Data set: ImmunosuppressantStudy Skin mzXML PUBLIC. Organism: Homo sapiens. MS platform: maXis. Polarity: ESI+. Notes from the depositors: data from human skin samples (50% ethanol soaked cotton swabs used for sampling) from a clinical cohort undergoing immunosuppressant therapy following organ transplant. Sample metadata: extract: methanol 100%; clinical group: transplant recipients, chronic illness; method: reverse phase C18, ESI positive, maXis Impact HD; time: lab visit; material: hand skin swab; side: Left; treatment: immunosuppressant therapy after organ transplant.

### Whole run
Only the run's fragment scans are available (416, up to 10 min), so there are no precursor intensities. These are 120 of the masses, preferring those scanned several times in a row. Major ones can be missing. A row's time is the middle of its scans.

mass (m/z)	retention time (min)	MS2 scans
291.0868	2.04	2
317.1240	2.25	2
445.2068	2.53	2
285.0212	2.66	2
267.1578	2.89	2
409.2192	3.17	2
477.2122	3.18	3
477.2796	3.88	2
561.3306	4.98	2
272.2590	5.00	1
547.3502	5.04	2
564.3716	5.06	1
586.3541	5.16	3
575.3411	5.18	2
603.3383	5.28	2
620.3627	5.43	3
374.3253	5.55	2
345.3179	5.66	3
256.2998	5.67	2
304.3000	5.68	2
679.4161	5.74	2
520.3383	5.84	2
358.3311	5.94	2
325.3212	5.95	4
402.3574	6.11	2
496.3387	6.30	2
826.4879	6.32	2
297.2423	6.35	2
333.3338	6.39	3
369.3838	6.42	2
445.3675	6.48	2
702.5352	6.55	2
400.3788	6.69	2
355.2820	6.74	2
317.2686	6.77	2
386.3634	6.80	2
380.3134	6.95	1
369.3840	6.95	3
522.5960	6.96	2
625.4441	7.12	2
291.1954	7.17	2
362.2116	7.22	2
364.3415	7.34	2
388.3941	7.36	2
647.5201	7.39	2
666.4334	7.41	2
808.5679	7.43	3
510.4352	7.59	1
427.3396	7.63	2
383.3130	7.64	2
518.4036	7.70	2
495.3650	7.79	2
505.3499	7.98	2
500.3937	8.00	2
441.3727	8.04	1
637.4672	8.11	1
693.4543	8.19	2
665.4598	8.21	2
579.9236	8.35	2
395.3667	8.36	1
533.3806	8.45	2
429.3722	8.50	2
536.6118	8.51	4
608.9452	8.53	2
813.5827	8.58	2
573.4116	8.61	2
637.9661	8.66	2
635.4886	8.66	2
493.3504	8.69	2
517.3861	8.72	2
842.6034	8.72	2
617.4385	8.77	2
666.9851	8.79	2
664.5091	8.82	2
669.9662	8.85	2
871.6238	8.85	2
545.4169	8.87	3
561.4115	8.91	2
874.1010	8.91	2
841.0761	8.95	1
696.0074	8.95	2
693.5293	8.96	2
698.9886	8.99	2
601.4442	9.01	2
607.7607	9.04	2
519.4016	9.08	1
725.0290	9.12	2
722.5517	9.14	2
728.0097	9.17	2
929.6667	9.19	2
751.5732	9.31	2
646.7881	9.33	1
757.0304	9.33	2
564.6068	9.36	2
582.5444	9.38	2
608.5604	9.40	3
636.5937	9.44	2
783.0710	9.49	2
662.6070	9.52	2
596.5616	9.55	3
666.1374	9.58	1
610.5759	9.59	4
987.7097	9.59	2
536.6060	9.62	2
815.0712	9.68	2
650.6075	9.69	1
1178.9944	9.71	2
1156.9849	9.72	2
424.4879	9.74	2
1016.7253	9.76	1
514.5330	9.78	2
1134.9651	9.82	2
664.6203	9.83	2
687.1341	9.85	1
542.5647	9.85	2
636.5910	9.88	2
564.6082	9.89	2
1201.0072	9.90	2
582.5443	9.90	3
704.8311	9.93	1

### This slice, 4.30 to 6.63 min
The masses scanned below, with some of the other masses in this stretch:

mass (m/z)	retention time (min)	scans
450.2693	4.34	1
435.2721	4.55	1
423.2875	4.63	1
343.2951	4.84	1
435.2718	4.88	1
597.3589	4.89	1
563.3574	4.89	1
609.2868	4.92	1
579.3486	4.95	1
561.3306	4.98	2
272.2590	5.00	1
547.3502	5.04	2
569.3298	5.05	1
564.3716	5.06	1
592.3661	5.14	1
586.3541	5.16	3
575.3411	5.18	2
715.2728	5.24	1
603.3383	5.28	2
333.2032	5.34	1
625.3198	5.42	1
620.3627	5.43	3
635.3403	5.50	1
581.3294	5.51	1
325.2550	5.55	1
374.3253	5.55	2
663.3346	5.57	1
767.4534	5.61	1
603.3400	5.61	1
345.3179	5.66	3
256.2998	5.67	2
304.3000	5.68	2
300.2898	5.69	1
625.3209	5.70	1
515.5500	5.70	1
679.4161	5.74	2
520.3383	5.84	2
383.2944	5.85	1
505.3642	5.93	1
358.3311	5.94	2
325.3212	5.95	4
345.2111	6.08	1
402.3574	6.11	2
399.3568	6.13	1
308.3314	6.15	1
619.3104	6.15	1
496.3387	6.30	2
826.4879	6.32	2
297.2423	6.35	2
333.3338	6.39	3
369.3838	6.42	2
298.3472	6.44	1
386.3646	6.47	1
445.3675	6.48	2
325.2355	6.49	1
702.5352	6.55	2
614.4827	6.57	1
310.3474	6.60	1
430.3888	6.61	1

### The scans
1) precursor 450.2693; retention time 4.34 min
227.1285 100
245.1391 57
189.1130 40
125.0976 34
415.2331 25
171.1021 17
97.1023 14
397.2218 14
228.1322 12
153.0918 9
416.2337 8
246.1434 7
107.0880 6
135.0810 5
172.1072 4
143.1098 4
Fragments: 415.2331 C21H35O8+, 245.1391 C12H21O5+, 227.1285 C12H19O4+, 189.1130 C9H17O4+. Tentative composition C21H40NO9+.

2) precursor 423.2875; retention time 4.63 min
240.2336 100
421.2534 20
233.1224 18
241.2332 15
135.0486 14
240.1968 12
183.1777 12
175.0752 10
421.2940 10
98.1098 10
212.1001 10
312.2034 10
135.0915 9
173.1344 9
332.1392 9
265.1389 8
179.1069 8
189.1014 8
Peaks explained: 240.2336 C15H30NO+, 240.1968 C14H26NO2+. Likely CCCCCCCCCCCC(=O)NCCC[N+](C)(C)CC(O)CS(=O)(=O)[O-] or a close isomer (C20H42N2O5S, [M+H]+).

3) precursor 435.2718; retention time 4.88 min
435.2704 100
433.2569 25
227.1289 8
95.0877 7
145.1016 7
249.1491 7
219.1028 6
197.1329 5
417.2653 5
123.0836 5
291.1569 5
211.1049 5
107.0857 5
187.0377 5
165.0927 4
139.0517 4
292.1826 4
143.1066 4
By mass alone: 145.1016 C11H13+, 107.0857 C8H11+. No formula scored well. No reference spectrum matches.

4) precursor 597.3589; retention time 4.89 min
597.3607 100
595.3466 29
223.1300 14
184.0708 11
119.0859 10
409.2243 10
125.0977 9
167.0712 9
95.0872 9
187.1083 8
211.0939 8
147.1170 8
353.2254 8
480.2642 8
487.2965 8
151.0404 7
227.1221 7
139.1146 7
By mass alone: 167.0712 C9H11O3+, 147.1170 C11H15+, 119.0859 C9H11+. No formula scored well. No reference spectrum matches.

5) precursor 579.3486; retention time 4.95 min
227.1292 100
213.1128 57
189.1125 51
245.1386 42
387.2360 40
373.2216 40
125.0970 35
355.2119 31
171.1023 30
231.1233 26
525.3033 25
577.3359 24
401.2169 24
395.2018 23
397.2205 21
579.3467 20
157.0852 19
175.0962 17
By mass alone: 171.1023 C9H15O3+, 125.0970 C8H13O+. Ranked ion formulas (unconfirmed): C30H52NaO9+, score 0.11. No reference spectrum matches.

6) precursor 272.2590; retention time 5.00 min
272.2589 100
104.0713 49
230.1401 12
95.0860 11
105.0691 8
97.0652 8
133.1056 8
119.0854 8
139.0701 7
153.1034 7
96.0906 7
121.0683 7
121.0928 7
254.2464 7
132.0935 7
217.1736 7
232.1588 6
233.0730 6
Fragment formulas: 104.0713 C4H10NO2+, 95.0860 C7H11+. C16H34NO2+; most likely C16H33NO2 as [M+H]+. No structure assigned.
Structure candidates for C16H33NO2 [M+H]+, most likely first: 2-(Dodecyldimethylammonio)acetate, CCCCCCCCCCCC[N+](C)(C)CC(=O)[O-] 0.13; something else 0.87

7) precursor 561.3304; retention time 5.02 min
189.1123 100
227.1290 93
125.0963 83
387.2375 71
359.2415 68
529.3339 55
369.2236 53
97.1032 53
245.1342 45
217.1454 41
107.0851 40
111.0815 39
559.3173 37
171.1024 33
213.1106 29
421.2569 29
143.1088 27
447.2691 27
Tentative composition C28H49O11+.

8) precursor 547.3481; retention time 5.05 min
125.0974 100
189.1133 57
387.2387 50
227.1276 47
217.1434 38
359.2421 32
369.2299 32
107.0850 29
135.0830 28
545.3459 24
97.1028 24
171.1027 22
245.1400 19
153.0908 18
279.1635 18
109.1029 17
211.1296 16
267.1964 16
Tentative composition C28H51O10+. This scan alone may not settle the call.

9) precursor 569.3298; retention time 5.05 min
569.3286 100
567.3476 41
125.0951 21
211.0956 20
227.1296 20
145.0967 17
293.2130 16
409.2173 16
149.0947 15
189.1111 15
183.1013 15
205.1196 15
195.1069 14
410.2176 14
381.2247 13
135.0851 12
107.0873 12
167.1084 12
Tentative composition C28H50NaO10+. Another ion of the same compound would help confirm this.

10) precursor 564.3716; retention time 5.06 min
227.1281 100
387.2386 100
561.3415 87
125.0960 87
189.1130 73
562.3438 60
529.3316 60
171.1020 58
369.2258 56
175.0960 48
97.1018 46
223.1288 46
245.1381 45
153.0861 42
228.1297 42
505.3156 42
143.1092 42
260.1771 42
Composition C28H54NO10+; not identified further. This scan alone may not settle the call.

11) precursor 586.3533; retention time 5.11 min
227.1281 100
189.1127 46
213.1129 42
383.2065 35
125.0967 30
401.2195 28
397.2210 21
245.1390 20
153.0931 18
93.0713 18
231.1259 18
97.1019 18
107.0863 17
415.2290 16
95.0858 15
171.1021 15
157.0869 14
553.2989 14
By mass alone: 171.1021 C9H15O3+, 125.0967 C8H13O+, 107.0863 C8H11+, 97.1019 C7H13+, 95.0858 C7H11+. No formula scored well. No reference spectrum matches.

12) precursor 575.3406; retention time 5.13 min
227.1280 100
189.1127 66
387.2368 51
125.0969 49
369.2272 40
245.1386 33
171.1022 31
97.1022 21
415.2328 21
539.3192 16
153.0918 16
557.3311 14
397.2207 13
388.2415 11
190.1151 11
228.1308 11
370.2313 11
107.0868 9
Precursor loses H2O to 557.3311, 2 H2O to 539.3192. Fragments: 227.1280 C12H19O4+, 189.1127 C9H17O4+. Tentative composition C29H51O11+.

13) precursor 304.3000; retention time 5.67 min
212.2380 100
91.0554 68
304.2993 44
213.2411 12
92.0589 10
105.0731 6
Likely Benzododecinium, CCCCCCCCCCCC[N+](C)(C)Cc1ccccc1 or a close isomer (C21H38N, [M]+). Class: Benzene and substituted derivatives. This scan alone may not settle the call.

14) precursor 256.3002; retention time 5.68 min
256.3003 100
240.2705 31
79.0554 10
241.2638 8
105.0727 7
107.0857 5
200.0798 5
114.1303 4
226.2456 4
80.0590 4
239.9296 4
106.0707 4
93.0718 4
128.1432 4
Composition C17H38N+; not identified further. This scan alone may not settle the call.

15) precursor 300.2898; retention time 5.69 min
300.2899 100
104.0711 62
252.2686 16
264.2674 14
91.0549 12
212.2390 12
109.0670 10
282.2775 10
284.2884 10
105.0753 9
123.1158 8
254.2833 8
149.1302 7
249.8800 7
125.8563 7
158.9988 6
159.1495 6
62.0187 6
Precursor loses CH2O2 to 254.2833. Fragment formulas: 282.2775 C18H36NO+, 264.2674 C18H34N+, 252.2686 C17H34N+, 123.1158 C9H15+, 104.0711 C4H10NO2+, 91.0549 C7H7+. C18H38NO2+; most likely C18H37NO2 as [M+H]+. No structure assigned.

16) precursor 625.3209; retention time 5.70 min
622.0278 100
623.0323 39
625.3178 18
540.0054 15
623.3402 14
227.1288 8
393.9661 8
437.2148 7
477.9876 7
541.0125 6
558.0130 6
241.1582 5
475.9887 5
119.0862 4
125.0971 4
Tentative composition C30H50NaO12+. This scan alone may not settle the call. Some main peaks are unassigned, so the spectrum may be mixed.

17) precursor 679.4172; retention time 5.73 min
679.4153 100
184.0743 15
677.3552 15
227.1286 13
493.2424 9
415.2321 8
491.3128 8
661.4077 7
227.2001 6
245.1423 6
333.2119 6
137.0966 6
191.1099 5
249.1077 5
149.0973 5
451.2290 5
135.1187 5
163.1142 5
Precursor loses H2O to 661.4077. By mass alone: 137.0966 C9H13O+. No formula scored well. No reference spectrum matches.

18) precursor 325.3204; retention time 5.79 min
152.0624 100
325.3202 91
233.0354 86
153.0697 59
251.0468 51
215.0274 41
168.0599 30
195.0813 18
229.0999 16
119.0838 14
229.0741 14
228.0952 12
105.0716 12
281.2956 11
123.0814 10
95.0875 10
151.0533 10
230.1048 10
By mass alone: 123.0814 C8H11O+. No formula scored well. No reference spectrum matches.

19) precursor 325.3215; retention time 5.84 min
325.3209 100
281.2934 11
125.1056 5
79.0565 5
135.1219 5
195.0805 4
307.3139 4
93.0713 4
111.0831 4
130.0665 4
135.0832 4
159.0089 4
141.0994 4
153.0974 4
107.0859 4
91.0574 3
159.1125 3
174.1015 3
Peaks explained: 281.2934 C18H37N2+, 107.0859 C8H11+. Tentative composition C20H41N2O+.

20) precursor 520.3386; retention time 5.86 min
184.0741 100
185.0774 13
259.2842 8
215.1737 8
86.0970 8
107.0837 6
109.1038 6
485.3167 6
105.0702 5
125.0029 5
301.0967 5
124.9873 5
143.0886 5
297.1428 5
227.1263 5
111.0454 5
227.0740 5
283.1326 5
Assigned product ions: 184.0741 C5H15NO4P+, 86.0970 C5H12N+. C26H51NO7P+; most likely C26H50NO7P as [M+H]+. No structure assigned. Class: Glycerophospholipids.

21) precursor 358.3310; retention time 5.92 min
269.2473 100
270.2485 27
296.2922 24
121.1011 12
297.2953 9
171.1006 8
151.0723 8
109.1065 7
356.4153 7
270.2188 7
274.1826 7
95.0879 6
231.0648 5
Composition C21H44NO3+; not identified further. This scan alone may not settle the call.

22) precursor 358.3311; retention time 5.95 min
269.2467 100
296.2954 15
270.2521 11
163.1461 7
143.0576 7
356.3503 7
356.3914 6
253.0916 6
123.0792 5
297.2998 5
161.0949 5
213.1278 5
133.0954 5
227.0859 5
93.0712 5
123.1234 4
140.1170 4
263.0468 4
Composition C21H44NO3+; not identified further. This scan alone may not settle the call.

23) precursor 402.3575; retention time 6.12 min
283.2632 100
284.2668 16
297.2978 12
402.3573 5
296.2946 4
Fragments: 296.2946 C19H38NO+, 283.2632 C18H35O2+. Tentatively 2-hexadecanoyloxyethyl-bis(2-hydroxyethyl)-methylazanium, CCCCCCCCCCCCCCCC(=O)OCC[N+](C)(CCO)CCO or a related isomer (C23H48NO4, [M]+).

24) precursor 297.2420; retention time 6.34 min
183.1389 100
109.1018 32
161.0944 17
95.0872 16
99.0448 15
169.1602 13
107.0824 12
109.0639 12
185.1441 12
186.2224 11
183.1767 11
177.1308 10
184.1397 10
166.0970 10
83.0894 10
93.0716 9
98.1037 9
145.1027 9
Composition C18H33O3+; not identified further. This scan alone may not settle the call.

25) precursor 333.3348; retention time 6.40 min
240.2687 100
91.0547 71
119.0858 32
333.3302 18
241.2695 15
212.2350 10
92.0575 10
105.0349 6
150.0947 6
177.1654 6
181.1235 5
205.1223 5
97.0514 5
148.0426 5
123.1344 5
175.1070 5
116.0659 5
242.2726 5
By mass alone: 119.0858 C9H11+, 91.0547 C7H7+. No formula scored well. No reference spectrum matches.

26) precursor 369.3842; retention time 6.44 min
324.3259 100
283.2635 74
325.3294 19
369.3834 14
Precursor loses C2H7N to 324.3259. Tentatively Stearamidopropyl dimethylamine, CCCCCCCCCCCCCCCCCC(=O)NCCCN(C)C or a related isomer (C23H48N2O, [M+H]+). This scan alone may not settle the call.

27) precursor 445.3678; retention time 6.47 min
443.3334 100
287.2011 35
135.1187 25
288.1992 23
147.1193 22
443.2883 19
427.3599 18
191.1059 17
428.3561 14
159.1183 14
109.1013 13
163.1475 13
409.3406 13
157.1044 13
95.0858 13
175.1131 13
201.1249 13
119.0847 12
Assigned product ions: 427.3599 C29H47O2+, 287.2011 C19H27O2+, 191.1059 C12H15O2+. Tentative composition C29H49O3+.

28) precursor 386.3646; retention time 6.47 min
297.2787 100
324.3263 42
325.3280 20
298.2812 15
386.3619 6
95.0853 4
Fragment formulas: 324.3263 C21H42NO+, 297.2787 C19H37O2+, 95.0853 C7H11+. Composition C23H48NO3+; not identified further. Class: Fatty Acyls.

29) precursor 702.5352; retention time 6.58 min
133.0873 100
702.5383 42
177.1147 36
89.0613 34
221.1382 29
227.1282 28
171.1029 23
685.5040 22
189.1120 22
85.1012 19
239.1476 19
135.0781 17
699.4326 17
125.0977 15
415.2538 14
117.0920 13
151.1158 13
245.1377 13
Composition C35H76NO12+; not identified further. This scan alone may not settle the call.

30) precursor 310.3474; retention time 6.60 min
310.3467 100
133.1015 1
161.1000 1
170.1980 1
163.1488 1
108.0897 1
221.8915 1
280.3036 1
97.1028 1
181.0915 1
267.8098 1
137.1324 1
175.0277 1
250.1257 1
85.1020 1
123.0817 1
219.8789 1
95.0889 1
Tentative composition C21H44N+. This scan alone may not settle the call.

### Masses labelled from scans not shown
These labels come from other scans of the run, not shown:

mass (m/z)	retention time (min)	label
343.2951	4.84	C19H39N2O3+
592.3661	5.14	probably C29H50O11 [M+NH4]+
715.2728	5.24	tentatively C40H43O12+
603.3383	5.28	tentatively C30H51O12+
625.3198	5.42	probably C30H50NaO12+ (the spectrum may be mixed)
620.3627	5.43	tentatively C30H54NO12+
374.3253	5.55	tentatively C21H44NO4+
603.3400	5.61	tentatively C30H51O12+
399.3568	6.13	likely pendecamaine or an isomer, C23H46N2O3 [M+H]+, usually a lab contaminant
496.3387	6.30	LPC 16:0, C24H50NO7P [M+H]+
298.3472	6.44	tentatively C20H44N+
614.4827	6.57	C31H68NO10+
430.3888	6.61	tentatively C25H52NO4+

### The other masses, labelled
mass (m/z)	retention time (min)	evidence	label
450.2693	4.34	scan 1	tentatively C21H40NO9+
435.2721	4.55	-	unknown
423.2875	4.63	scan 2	likely CCCCCCCCCCCC(=O)NCCC[N+](C)(C)CC(O)CS(=O)(=O)[O-] or an isomer, C20H42N2O5S [M+H]+, usually a lab contaminant
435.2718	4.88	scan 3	unknown
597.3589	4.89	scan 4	unknown
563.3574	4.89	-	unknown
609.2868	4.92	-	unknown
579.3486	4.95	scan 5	unknown
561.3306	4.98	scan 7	tentatively C28H49O11+
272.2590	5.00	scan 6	probably C16H33NO2 [M+H]+
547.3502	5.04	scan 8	tentatively C28H51O10+
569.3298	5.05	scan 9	tentatively C28H50NaO10+
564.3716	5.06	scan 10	probably C28H54NO10+
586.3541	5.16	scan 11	unknown
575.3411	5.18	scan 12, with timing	probably [M+H]+ of the molecule that gives 592.3661 (C29H50O11)
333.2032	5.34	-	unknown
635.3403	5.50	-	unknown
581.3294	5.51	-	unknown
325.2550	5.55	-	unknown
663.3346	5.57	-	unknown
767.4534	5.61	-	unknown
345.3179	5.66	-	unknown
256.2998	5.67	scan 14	probably C17H38N+
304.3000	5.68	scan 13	likely Benzododecinium or an isomer, C21H38N [M]+, usually a lab contaminant
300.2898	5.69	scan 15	probably C18H37NO2 [M+H]+
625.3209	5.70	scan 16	tentatively C30H50NaO12+ (the spectrum may be mixed)
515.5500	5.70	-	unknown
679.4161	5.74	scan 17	unknown
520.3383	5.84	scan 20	probably C26H50NO7P [M+H]+
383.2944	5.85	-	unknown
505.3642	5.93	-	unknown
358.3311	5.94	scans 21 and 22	probably C21H44NO3+
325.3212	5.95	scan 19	tentatively C20H41N2O+
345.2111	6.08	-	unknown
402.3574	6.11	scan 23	tentatively 2-hexadecanoyloxyethyl-bis(2-hydroxyethyl)-methylazanium or an isomer, C23H48NO4 [M]+, usually a lab contaminant
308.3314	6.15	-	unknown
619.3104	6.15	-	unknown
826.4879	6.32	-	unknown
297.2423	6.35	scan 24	probably C18H33O3+
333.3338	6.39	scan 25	unknown
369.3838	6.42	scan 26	tentatively Stearamidopropyl dimethylamine or an isomer, C23H48N2O [M+H]+, usually a lab contaminant
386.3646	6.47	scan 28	C23H48NO3+
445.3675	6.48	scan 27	tentatively C29H49O3+
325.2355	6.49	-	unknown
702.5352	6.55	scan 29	probably C35H76NO12+
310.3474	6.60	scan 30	tentatively C21H44N+

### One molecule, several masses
- At 5.14 min, 2 masses probably come from one molecule, C29H50O11: 592.3661 [M+NH4]+ and 575.3411 [M+H]+.